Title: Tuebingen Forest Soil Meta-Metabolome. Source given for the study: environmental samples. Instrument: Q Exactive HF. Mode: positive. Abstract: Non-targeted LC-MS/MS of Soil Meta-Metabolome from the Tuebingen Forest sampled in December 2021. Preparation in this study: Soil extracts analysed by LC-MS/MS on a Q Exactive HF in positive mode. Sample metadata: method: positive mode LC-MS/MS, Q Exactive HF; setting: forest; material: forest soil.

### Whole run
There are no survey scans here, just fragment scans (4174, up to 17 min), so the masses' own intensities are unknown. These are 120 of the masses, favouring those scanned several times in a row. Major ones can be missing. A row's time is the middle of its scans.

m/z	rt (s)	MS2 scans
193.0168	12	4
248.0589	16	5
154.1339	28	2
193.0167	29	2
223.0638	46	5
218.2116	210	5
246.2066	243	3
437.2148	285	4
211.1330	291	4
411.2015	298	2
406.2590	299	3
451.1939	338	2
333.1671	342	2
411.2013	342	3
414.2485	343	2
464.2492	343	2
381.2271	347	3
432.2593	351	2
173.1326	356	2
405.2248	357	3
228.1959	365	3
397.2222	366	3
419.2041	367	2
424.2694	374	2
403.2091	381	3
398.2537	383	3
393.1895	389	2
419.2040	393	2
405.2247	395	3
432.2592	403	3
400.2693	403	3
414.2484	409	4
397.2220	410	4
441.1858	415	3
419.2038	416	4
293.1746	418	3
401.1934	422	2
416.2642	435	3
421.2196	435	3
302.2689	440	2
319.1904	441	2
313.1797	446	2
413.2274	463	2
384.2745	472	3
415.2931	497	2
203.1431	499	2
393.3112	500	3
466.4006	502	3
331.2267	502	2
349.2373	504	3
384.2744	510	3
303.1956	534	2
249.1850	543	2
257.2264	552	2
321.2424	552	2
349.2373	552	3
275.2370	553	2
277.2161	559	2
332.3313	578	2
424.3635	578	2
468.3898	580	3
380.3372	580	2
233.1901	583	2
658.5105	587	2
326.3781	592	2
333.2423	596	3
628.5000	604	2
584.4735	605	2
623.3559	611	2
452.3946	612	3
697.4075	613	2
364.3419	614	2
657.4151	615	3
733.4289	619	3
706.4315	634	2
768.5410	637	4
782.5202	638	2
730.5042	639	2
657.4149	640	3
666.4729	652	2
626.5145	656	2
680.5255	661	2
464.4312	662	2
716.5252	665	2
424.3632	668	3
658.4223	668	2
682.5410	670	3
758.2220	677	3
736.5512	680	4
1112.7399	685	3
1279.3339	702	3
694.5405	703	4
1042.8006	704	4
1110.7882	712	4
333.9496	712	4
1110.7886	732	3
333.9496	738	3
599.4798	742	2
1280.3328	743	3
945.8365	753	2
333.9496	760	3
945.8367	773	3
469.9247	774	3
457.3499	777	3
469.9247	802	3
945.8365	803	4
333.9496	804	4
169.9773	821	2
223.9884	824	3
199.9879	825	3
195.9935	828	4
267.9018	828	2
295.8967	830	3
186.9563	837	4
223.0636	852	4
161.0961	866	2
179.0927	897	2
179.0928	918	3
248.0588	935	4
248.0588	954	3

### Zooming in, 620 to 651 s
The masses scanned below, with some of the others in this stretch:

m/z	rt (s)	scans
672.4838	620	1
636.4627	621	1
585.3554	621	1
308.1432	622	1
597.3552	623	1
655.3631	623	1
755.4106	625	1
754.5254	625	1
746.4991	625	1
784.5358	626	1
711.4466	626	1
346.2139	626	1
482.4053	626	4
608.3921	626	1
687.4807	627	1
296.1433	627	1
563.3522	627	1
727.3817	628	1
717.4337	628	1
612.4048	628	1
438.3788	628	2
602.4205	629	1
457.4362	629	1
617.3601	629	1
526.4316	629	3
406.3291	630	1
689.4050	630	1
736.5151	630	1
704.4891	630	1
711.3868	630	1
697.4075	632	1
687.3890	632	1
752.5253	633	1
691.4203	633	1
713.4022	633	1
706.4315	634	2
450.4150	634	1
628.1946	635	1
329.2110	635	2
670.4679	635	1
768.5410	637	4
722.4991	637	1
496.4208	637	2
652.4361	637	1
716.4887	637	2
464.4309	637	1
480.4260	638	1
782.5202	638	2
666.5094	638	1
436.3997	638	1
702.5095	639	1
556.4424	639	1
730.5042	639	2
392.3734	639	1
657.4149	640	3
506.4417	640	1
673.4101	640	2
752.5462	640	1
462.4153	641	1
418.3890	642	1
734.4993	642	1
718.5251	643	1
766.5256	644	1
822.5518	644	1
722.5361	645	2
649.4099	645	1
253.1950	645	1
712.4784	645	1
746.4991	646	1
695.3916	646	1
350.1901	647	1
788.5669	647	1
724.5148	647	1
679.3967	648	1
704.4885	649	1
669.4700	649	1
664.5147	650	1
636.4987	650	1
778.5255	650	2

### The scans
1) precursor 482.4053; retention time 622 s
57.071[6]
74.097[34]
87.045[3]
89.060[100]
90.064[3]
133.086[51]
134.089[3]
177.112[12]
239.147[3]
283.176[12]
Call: Composition C25H56NO7+; not identified further. Class: Organooxygen compounds.
Annotated peaks:
- 57.071 = C4H9+
- 283.176 = C12H27O7+

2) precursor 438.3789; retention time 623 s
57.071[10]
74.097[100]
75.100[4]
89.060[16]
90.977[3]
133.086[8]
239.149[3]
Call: Composition C23H52NO6+; not identified further. Class: Organooxygen compounds. This scan alone may not settle the call.
Annotated peaks:
- 57.071 = C4H9+

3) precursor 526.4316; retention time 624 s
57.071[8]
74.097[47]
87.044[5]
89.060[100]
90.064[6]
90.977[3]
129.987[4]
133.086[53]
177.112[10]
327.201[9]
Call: Tentative composition C27H60NO8+.
Annotated peaks:
- 57.071 = C4H9+
- 87.044 = C4H7O2+

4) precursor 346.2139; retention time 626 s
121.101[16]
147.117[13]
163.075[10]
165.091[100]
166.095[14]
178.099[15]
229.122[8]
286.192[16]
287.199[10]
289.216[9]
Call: Low-mass fragments fit 147.117 C11H15+.

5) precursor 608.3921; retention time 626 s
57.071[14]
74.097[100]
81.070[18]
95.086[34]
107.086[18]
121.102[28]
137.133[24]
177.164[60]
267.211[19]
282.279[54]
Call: Low-mass fragments fit 137.133 C10H17+, 107.086 C8H11+, 95.086 C7H11+, 81.070 C6H9+, 74.097 C4H12N+.

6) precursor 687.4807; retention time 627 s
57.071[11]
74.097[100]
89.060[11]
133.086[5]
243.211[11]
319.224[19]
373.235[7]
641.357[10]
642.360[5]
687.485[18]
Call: Tentative composition C39H68NaO8+. This spectrum alone may not be enough to confirm it. Much of the strong signal is not assigned to this ion.

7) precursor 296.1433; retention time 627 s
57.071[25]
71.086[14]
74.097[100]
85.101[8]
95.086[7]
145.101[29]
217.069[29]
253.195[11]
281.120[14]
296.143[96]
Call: Low-mass fragments fit 145.101 C11H13+, 95.086 C7H11+, 85.101 C6H13+, 71.086 C5H11+.

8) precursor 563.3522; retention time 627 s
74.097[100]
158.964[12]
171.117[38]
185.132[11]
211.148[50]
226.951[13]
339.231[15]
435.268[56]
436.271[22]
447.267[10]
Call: Low-mass fragments fit 171.117 C13H15+, 74.097 C4H12N+.

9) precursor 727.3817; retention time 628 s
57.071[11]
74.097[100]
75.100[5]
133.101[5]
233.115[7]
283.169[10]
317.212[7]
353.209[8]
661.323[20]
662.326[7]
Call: Low-mass fragments fit 74.097 C4H12N+.

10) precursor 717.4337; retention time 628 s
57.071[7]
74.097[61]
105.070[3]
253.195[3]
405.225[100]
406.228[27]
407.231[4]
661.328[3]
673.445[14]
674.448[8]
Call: Precursor loses CO2 to 673.445. Low-mass fragments fit 74.097 C4H12N+.

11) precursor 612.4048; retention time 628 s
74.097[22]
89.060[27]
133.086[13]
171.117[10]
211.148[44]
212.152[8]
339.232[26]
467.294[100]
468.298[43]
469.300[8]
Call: Low-mass fragments fit 171.117 C13H15+, 89.060 C4H9O2+, 74.097 C4H12N+.

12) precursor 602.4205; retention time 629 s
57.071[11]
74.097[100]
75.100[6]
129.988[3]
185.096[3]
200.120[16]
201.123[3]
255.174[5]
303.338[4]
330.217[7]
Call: Ranked ion formulas (unconfirmed): C39H56NO4+ 0.54. Assuming C39H56NO4+: assigned product ions: 255.174 C18H23O+, 74.097 C4H12N+, 57.071 C4H9+.

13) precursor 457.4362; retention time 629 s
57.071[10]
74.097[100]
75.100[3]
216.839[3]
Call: Tentative composition C27H57N2O3+. This scan alone may not settle the call.
Annotated peaks:
- 57.071 = C4H9+
- 74.097 = C4H12N+

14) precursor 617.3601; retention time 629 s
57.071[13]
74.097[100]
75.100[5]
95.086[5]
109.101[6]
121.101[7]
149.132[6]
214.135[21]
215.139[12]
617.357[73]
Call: Low-mass fragments fit 109.101 C8H13+, 74.097 C4H12N+.

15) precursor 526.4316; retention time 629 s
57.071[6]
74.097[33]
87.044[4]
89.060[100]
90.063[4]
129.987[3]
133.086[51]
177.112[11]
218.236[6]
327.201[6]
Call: Tentative composition C27H60NO8+. Class: Organooxygen compounds.
Annotated peaks:
- 57.071 = C4H9+
- 327.201 = C14H31O8+

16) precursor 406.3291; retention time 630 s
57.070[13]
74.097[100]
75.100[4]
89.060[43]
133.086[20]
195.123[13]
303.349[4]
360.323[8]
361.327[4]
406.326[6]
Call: Tentative composition C23H45NNaO3+.
Annotated peaks:
- 57.070 = C4H9+
- 74.097 = C4H12N+
- 406.326 = C23H45NNaO3+ precursor

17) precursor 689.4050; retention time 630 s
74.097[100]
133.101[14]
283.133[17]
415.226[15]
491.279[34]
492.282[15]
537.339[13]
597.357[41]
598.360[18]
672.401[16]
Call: Low-mass fragments fit 74.097 C4H12N+.

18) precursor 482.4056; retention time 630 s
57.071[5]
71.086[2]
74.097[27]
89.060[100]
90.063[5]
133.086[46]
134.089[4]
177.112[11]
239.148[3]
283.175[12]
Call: Composition C25H56NO7+; not identified further. Class: Organooxygen compounds.
Annotated peaks:
- 57.071 = C4H9+
- 283.175 = C12H27O7+

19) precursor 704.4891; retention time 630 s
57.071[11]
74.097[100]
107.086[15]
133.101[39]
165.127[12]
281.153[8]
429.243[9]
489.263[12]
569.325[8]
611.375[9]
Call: Low-mass fragments fit 165.127 C11H17O+, 107.086 C8H11+, 74.097 C4H12N+.

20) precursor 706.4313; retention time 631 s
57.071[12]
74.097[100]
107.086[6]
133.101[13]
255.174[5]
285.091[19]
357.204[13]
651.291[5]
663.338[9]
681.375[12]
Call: Low-mass fragments fit 107.086 C8H11+, 74.097 C4H12N+.

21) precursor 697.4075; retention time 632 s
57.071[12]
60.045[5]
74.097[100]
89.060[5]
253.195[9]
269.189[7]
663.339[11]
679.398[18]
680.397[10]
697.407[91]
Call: Ranked ion formulas (unconfirmed): C39H57N2O9+ 0.19. Precursor loses H2O to 679.398. Low-mass fragments fit 74.097 C4H12N+.

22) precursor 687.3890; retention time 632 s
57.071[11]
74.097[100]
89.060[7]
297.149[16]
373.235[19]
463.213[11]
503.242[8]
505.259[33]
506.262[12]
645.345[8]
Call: Low-mass fragments fit 89.060 C4H9O2+, 74.097 C4H12N+.

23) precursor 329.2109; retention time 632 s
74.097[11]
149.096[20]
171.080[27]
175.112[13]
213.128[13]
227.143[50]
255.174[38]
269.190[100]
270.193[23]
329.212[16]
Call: Composition C21H29O3+; not identified further.
Annotated peaks:
- 149.096 = C10H13O+
- 171.080 = C12H11O+
- 175.112 = C12H15O+
- 213.128 = C15H17O+
- 227.143 = C16H19O+
- 255.174 = C18H23O+
- 269.190 = C19H25O+
- 329.212 = C21H29O3+ precursor

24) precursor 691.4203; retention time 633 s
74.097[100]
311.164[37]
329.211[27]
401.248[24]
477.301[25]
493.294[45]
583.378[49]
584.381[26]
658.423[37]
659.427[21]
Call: Low-mass fragments fit 74.097 C4H12N+.

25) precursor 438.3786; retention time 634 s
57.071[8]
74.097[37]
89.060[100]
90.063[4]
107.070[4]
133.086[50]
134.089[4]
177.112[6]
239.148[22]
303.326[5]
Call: Composition C23H52NO6+; not identified further. Class: Organooxygen compounds.
Annotated peaks:
- 57.071 = C4H9+
- 239.148 = C10H23O6+

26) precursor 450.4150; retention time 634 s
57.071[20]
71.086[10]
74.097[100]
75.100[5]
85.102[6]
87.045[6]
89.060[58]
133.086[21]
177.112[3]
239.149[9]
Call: Tentative composition C25H56NO5+.
Annotated peaks:
- 57.071 = C4H9+
- 71.086 = C5H11+
- 85.102 = C6H13+
- 87.045 = C4H7O2+

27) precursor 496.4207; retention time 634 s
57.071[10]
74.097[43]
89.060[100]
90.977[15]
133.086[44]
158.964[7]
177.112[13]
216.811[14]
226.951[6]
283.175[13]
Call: Composition C26H58NO7+; not identified further.
Annotated peaks:
- 57.071 = C4H9+
- 283.175 = C12H27O7+

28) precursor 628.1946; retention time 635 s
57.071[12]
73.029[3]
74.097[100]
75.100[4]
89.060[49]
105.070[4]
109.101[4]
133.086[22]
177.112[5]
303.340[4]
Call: Reads as siloxane background ion. This scan alone may not settle the call.

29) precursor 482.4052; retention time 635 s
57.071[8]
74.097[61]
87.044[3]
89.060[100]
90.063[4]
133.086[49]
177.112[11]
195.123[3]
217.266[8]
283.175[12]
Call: Composition C25H56NO7+; not identified further.
Annotated peaks:
- 57.071 = C4H9+
- 283.175 = C12H27O7+

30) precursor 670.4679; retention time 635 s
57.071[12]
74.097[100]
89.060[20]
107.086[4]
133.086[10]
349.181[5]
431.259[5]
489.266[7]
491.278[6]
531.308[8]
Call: Tentative composition C40H64NO7+. This ion alone may not settle the call.
Annotated peaks:
- 57.071 = C4H9+
- 74.097 = C4H12N+
- 107.086 = C8H11+
- 349.181 = C23H25O3+

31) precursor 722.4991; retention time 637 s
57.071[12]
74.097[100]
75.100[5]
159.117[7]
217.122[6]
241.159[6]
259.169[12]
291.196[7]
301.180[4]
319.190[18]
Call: Low-mass fragments fit 159.117 C12H15+, 74.097 C4H12N+.

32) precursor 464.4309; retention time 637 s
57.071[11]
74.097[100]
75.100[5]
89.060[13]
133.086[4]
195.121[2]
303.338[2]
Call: Low-mass fragments fit 89.060 C4H9O2+, 74.097 C4H12N+.

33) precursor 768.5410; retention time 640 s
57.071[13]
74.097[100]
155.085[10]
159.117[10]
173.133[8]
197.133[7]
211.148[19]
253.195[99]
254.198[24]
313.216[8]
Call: Low-mass fragments fit 173.133 C13H17+, 159.117 C12H15+, 155.085 C12H11+, 74.097 C4H12N+.

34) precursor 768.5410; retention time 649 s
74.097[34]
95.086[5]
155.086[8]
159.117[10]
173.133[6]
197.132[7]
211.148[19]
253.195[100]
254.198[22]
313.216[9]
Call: Low-mass fragments fit 173.133 C13H17+, 159.117 C12H15+, 155.086 C12H11+, 74.097 C4H12N+.

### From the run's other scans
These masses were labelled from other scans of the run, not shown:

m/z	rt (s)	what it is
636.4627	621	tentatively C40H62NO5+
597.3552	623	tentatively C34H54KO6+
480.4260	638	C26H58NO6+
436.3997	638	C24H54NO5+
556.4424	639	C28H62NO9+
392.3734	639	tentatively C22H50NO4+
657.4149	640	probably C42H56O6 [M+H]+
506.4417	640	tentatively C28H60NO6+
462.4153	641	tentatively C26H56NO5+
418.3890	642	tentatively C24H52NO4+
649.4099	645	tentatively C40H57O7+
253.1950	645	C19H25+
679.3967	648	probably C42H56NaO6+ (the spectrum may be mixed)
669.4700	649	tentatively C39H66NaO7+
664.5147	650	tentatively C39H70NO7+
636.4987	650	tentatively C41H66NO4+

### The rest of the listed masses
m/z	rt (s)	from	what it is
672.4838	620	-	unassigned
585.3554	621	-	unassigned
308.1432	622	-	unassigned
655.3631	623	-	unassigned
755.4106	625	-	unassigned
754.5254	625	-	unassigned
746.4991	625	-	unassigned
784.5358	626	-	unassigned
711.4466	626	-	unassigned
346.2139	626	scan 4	unassigned
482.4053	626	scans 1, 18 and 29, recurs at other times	C25H56NO7+ (perhaps background, or a peak's tail)
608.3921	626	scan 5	unassigned
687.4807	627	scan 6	tentatively C39H68NaO8+ (the spectrum may be mixed)
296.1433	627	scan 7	unassigned
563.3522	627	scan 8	unassigned
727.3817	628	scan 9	unassigned
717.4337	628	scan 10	unassigned
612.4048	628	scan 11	unassigned
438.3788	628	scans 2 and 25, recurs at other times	probably C23H52NO6+ (perhaps background, or a peak's tail)
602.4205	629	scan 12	unassigned
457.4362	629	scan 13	tentatively C27H57N2O3+
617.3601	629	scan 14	unassigned
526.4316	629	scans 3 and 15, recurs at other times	tentatively C27H60NO8+ (perhaps background, or a peak's tail)
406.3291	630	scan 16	tentatively C23H45NNaO3+
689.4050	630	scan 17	unassigned
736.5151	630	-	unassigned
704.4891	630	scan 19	unassigned
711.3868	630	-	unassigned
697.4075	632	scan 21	unassigned
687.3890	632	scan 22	unassigned
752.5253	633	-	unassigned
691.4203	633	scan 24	unassigned
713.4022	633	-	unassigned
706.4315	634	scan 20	unassigned
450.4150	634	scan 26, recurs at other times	tentatively C25H56NO5+ (perhaps background, or a peak's tail)
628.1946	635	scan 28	probably a siloxane background ion
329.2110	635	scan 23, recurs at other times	C21H29O3+ (perhaps background, or a peak's tail)
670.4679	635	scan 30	tentatively C40H64NO7+
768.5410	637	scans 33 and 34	unassigned
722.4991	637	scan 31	unassigned
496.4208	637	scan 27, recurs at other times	C26H58NO7+ (perhaps background, or a peak's tail)
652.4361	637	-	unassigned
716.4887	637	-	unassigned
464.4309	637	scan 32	unassigned
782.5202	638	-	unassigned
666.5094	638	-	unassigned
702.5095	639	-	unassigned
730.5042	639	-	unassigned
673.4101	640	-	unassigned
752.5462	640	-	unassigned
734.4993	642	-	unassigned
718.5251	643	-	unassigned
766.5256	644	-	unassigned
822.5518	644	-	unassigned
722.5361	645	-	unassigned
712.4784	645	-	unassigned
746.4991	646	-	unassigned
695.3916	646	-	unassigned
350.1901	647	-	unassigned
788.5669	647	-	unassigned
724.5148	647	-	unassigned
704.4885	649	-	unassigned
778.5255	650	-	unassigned